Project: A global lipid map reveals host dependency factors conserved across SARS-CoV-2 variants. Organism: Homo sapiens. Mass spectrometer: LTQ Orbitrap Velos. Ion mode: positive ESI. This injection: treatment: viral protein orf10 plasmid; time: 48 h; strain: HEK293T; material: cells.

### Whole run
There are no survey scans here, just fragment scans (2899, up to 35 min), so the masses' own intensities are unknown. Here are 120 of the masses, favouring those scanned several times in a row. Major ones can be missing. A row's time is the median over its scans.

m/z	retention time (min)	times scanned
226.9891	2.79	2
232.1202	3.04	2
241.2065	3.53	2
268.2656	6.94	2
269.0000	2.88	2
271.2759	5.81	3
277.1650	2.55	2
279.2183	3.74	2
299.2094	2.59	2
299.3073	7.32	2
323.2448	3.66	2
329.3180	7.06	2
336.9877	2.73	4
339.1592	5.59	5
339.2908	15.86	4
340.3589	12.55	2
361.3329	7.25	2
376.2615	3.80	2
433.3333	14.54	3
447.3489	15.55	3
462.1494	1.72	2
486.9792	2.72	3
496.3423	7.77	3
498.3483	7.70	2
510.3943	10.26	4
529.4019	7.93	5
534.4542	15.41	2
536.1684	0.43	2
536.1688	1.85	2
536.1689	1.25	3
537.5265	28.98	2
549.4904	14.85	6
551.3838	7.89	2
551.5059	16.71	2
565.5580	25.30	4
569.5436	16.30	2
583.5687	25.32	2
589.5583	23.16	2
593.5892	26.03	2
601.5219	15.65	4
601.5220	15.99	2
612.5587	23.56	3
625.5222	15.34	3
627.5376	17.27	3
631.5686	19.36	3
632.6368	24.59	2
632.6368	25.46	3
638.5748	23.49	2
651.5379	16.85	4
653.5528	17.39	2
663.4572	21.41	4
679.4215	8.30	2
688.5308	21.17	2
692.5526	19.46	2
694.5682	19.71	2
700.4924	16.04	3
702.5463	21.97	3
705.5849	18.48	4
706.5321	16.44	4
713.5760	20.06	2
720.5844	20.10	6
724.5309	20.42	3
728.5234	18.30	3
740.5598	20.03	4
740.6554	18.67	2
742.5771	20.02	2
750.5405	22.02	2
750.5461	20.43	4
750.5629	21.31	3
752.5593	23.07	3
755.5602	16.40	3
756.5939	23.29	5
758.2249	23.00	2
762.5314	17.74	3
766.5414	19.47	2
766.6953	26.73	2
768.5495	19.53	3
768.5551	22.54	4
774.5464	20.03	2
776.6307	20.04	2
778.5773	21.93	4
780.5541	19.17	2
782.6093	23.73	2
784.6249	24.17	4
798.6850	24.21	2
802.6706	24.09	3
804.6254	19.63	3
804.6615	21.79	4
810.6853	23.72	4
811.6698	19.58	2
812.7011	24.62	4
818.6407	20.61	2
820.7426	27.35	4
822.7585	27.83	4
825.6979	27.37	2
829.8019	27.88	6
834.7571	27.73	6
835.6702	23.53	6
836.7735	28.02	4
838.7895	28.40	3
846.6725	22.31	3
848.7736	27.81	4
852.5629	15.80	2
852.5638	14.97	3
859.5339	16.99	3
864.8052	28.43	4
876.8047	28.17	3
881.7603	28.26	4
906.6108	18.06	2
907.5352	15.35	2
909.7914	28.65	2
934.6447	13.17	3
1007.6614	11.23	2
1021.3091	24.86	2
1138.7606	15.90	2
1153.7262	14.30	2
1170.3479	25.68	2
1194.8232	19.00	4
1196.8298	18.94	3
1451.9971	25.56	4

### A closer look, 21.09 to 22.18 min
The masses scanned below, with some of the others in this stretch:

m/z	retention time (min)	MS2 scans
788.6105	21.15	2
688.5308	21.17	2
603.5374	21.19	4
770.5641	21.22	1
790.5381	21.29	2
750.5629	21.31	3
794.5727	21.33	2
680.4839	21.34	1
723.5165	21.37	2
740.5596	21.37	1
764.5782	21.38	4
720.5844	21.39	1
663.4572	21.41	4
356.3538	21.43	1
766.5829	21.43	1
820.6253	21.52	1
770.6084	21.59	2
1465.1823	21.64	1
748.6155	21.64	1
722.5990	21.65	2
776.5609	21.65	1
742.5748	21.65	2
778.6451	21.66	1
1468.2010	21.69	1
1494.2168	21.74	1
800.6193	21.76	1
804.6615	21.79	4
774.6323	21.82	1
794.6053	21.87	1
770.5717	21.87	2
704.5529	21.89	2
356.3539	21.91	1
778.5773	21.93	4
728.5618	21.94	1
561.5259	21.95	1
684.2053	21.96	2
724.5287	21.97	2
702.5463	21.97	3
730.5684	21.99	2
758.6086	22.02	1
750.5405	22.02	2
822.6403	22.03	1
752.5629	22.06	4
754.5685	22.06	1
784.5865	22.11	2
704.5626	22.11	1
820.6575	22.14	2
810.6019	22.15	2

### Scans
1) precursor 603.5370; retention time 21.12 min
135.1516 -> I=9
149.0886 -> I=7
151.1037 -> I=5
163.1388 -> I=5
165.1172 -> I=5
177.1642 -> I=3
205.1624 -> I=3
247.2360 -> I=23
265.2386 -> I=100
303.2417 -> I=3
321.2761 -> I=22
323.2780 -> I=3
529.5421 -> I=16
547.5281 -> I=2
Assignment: Tentative composition C39H71O4+. A better scan would help confirm this. Much of the strong signal is not assigned to this ion.

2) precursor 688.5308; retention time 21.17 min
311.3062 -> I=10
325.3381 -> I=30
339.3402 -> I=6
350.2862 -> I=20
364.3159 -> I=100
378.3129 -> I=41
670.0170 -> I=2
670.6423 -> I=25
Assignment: Composition C38H75NO7P+; not identified further. A better scan would help confirm this.

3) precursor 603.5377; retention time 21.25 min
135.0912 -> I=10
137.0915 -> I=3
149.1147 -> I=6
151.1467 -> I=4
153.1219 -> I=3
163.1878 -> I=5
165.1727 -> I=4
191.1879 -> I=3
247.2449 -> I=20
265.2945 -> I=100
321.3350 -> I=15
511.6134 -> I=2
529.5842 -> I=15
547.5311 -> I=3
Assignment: Composition C39H71O4+; not identified further. A better scan would help confirm this. Much of the strong signal is not assigned to this ion.

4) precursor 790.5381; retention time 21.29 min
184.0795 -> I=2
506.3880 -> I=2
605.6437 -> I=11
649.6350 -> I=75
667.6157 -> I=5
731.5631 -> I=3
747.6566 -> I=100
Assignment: Tentative composition C43H78NNaO8P+. A better scan would help confirm this. Much of the strong signal is not assigned to this ion.

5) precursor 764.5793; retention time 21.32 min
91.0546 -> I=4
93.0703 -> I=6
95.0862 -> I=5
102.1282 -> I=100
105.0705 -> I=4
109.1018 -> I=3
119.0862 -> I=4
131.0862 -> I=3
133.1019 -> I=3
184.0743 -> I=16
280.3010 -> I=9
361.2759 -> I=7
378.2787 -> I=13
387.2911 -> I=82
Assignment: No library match. No confident formula. Fragments with one fitting formula: 102.1282 C6H16N+, 93.0703 C7H9+.

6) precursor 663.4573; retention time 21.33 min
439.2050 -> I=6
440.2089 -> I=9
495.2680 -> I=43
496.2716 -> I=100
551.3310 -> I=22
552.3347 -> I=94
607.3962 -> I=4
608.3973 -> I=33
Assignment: Likely Tris(2,4-di-tert-butylphenyl)phosphate, CC(C)(C)c1ccc(OP(=O)(Oc2ccc(C(C)(C)C)cc2C(C)(C)C)Oc2ccc(C(C)(C)C)cc2C(C)(C)C)c(C(C)(C)C)c1 (C42H63O4P, [M+H]+).

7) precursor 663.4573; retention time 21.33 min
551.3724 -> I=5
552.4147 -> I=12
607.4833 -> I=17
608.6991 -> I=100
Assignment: Composition C42H64O4P+; not identified further. A better scan would help confirm this. Much of the strong signal is not assigned to this ion.

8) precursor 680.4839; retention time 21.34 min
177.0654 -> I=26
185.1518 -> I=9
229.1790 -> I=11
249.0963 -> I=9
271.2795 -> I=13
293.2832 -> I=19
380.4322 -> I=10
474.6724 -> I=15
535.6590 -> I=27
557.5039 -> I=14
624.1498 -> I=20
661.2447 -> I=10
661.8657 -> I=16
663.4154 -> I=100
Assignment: Tentative composition C42H67NO4P+. This ion alone may not settle the call. Much of the strong signal is not assigned to this ion.

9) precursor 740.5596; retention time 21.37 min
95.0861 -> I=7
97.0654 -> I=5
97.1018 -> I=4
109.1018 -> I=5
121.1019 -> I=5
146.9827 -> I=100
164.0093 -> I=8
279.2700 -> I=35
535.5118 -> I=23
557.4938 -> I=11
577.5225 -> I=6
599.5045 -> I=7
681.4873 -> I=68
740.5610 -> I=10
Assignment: C40H80NNaO7P+; most likely C40H80NO7P as [M+Na]+. No structure assigned. Class: Glycerophospholipids.
Fragment ions: 740.5610 C40H80NNaO7P+ (precursor) | 681.4873 C37H71NaO7P+ (loss of C3H9N) | 577.5225 C37H69O4+ | 557.4938 C35H66NaO3+ | 535.5118 C35H67O3+ | 279.2700 C19H35O+ | 164.0093 C2H8NNaO4P+ | 146.9827 C2H5NaO4P+ | 121.1019 C9H13+ | 109.1018 C8H13+ | 97.1018 C7H13+ | 97.0654 C6H9O+ | 95.0861 C7H11+

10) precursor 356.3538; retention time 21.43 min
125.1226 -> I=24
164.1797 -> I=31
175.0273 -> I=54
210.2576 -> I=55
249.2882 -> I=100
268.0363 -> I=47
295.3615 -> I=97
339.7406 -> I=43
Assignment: Tentative composition C22H46NO2+. Much of the strong signal is not assigned to this ion.

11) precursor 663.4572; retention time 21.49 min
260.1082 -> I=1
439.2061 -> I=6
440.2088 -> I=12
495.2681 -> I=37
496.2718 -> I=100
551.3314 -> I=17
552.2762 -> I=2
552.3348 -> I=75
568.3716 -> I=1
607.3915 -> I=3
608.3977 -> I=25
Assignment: Likely Tris(2,4-di-tert-butylphenyl)phosphate, CC(C)(C)c1ccc(OP(=O)(Oc2ccc(C(C)(C)C)cc2C(C)(C)C)Oc2ccc(C(C)(C)C)cc2C(C)(C)C)c(C(C)(C)C)c1 (C42H63O4P, [M+H]+).

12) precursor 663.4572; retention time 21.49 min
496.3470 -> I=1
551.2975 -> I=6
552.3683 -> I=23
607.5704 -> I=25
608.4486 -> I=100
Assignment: Composition C42H64O4P+; not identified further. A better scan would help confirm this. Much of the strong signal is not assigned to this ion.

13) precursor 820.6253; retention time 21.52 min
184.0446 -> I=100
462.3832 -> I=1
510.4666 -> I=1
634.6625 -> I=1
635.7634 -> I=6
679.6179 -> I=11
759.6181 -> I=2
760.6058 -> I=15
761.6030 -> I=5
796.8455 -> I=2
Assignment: Tentative composition C48H87NO7P+.
Fragment ions: 760.6058 C46H83NO5P+ (loss of C2H4O2) | 679.6179 C43H84O3P+

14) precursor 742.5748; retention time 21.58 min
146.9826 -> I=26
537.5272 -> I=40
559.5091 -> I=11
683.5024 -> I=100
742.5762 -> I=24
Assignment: C40H82NNaO7P+; most likely C40H82NO7P as [M+Na]+. No structure assigned. Class: Glycerophospholipids.
Fragment ions: 742.5762 C40H82NNaO7P+ (precursor) | 683.5024 C37H73NaO7P+ (loss of C3H9N) | 559.5091 C35H68NaO3+ | 537.5272 C35H69O3+ | 146.9826 C2H5NaO4P+

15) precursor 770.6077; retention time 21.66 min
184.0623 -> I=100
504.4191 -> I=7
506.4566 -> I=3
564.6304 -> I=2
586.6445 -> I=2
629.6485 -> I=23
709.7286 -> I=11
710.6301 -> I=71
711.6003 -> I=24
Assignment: Tentative composition C44H85NO7P+. A better scan would help confirm this.
Fragment ions: 504.4191 C28H59NO4P+ | 184.0623 C8H10NO4+

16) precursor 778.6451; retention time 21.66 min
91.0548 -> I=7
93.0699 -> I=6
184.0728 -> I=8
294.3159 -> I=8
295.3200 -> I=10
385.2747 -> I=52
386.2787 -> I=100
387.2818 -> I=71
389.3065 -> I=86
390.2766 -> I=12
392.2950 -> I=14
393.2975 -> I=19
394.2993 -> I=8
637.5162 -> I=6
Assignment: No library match. No confident formula. Fragments with one fitting formula: 93.0699 C7H9+, 91.0548 C7H7+.

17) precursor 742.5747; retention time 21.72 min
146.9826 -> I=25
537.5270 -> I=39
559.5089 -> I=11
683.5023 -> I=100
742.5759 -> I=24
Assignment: C40H82NNaO7P+; most likely C40H82NO7P as [M+Na]+. No structure assigned. Class: Glycerophospholipids.
Fragment ions: 742.5759 C40H82NNaO7P+ (precursor) | 683.5023 C37H73NaO7P+ (loss of C3H9N) | 559.5089 C35H68NaO3+ | 537.5270 C35H69O3+ | 146.9826 C2H5NaO4P+

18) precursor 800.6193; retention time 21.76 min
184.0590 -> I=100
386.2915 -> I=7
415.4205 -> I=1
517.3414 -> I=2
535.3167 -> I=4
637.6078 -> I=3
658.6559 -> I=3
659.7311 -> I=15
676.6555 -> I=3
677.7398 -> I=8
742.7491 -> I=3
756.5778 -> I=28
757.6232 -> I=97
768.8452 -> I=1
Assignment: Tentative composition C45H87NO8P+. Much of the strong signal is not assigned to this ion.

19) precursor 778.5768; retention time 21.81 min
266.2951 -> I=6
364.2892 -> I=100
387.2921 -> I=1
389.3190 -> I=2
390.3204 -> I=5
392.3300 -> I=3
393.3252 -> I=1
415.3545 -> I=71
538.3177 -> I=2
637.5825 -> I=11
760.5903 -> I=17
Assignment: Tentative composition C45H81NO7P+. A better scan would help confirm this.

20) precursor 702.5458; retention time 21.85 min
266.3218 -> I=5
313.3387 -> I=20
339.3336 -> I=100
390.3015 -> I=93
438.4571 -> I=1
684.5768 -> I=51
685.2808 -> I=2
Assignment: Tentative composition C39H77NO7P+. A better scan would help confirm this. Much of the strong signal is not assigned to this ion.

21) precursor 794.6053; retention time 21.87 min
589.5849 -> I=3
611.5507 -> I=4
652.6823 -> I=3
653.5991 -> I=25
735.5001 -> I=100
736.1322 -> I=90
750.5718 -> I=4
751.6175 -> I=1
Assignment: Composition C44H86NNaO7P+; not identified further. A better scan would help confirm this. Much of the strong signal is not assigned to this ion.

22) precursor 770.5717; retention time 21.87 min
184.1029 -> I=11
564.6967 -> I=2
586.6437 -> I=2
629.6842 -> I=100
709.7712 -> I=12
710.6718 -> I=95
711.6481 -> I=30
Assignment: Composition C43H81NO8P+; not identified further. A better scan would help confirm this. Much of the strong signal is not assigned to this ion.

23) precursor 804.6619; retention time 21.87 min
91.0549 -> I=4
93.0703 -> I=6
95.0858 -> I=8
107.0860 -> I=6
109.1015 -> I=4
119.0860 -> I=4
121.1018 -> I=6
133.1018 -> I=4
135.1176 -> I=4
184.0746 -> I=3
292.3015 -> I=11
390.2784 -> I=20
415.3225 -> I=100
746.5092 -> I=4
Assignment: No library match. No confident formula. Fragments with one fitting formula: 121.1018 C9H13+, 107.0860 C8H11+, 95.0858 C7H11+, 93.0703 C7H9+.

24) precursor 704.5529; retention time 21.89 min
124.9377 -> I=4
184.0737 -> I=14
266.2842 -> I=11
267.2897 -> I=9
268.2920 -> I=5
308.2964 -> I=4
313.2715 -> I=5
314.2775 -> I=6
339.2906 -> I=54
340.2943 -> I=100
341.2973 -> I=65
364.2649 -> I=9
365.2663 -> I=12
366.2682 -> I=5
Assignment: Tentative composition C39H77NO7P+. The selected precursor is its M+2 isotope peak.

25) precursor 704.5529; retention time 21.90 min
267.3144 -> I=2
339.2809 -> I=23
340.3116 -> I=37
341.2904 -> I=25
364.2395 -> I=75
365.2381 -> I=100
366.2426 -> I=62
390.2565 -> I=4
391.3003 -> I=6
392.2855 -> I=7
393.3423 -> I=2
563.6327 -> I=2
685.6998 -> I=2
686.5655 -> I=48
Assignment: Tentative composition C39H77NO7P+. The selected precursor is its M+2 isotope peak.

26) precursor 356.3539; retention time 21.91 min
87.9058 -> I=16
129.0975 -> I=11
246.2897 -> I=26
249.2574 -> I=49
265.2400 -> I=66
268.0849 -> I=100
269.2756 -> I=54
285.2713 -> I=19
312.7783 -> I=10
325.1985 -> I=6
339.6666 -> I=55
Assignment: Tentative composition C22H46NO2+. Much of the strong signal is not assigned to this ion.

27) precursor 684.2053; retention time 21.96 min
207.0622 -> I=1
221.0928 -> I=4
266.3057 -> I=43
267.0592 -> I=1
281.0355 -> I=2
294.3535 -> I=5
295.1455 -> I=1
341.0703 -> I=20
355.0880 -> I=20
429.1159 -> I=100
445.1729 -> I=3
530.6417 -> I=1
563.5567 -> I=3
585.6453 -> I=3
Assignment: Likely siloxane background ion. A better scan would help confirm this.

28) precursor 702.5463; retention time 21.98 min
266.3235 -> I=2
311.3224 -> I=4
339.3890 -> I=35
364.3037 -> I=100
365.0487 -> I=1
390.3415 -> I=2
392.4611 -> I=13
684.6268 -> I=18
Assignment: Composition C39H77NO7P+; not identified further. A better scan would help confirm this.

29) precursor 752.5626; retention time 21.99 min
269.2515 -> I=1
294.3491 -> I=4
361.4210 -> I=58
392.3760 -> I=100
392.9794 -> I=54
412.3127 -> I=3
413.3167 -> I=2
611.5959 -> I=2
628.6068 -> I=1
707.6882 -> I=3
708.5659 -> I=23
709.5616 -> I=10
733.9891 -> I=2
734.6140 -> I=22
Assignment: Composition C43H79NO7P+; not identified further. A better scan would help confirm this. Much of the strong signal is not assigned to this ion.

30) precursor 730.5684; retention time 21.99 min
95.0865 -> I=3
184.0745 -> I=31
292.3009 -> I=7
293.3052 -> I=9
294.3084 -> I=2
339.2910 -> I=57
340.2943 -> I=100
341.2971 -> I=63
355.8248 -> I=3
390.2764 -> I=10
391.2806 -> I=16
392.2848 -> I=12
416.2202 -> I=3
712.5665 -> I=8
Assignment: Tentative composition C41H79NO7P+. The selected precursor is its M+2 isotope peak.

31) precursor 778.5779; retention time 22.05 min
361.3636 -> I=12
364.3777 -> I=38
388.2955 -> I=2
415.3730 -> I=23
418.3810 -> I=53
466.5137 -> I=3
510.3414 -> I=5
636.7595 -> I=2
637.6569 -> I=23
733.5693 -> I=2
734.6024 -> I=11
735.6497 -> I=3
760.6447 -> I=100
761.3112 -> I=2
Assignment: Tentative composition C45H81NO7P+. Much of the strong signal is not assigned to this ion.

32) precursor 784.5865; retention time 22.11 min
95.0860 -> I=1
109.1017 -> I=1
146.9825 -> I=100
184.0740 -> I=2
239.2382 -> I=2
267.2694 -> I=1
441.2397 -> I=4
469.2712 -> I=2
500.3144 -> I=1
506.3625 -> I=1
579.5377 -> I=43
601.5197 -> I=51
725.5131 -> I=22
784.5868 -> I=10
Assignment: Tentative composition C42H84NNaO8P+. Class: Glycerophospholipids.
Fragment ions: 784.5868 C42H84NNaO8P+ (precursor) | 725.5131 C39H75NaO8P+ (loss of C3H9N) | 601.5197 C37H70NaO4+ | 579.5377 C37H71O4+ | 441.2397 C21H39NaO6P+ | 146.9825 C2H5NaO4P+

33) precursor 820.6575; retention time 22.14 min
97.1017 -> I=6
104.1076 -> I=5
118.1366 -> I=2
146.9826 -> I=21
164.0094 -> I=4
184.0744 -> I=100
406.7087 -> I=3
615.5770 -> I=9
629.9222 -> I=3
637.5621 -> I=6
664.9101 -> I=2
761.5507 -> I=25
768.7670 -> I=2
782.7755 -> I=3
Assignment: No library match. No confident formula. Fragments with one fitting formula: 104.1076 C5H14NO+, 97.1017 C7H13+.

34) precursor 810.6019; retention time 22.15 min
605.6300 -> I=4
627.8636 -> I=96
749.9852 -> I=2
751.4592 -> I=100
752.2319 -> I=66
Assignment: Composition C44H86NNaO8P+; not identified further. A better scan would help confirm this. Much of the strong signal is not assigned to this ion.

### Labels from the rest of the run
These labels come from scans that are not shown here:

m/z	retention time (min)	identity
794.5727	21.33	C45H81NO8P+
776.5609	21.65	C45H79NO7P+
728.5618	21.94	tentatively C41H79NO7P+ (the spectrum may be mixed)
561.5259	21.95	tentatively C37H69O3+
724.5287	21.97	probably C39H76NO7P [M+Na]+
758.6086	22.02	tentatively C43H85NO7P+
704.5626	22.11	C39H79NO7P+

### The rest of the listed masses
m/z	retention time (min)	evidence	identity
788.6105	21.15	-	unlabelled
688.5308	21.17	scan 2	probably C38H75NO7P+
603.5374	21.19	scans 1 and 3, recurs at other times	tentatively C39H71O4+ (the spectrum may be mixed) (perhaps background, or a peak's tail)
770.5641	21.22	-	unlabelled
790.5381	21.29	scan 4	tentatively C43H78NNaO8P+ (the spectrum may be mixed)
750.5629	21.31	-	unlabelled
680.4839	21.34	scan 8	tentatively C42H67NO4P+ (the spectrum may be mixed)
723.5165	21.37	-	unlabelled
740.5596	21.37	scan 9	probably C40H80NO7P [M+Na]+
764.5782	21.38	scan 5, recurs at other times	unlabelled (perhaps background, or a peak's tail)
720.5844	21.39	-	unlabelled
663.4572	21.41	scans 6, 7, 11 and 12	likely Tris(2,4-di-tert-butylphenyl)phosphate, C42H63O4P [M+H]+, usually a lab contaminant
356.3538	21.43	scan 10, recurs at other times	tentatively C22H46NO2+ (the spectrum may be mixed) (perhaps background, or a peak's tail)
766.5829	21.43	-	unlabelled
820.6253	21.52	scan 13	tentatively C48H87NO7P+
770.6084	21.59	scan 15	tentatively C44H85NO7P+
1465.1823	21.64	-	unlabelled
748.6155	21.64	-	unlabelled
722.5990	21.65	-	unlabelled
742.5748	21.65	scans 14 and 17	probably C40H82NO7P [M+Na]+
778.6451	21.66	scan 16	unlabelled
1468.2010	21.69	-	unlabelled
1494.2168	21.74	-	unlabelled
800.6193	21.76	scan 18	tentatively C45H87NO8P+ (the spectrum may be mixed)
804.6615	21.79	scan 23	unlabelled
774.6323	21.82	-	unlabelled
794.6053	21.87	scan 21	probably C44H86NNaO7P+ (the spectrum may be mixed)
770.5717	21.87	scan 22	probably C43H81NO8P+ (the spectrum may be mixed)
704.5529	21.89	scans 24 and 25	perhaps an isotope peak of C39H77NO7P+
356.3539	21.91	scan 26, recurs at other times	tentatively C22H46NO2+ (the spectrum may be mixed) (perhaps background, or a peak's tail)
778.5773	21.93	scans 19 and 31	tentatively C45H81NO7P+
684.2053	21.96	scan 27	probably a siloxane background ion
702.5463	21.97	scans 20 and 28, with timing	probably [M+H]+ of the molecule that gives 724.5287 (C39H76NO7P)
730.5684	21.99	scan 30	perhaps an isotope peak of C41H79NO7P+
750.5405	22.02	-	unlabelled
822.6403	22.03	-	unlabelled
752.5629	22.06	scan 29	probably C43H79NO7P+ (the spectrum may be mixed)
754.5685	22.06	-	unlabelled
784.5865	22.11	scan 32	tentatively C42H84NNaO8P+
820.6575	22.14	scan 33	unlabelled
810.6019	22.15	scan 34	probably C44H86NNaO8P+ (the spectrum may be mixed)

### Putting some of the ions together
- At 21.97 min, 2 masses probably come from one molecule, C39H76NO7P: 724.5287 [M+Na]+ and 702.5463 [M+H]+.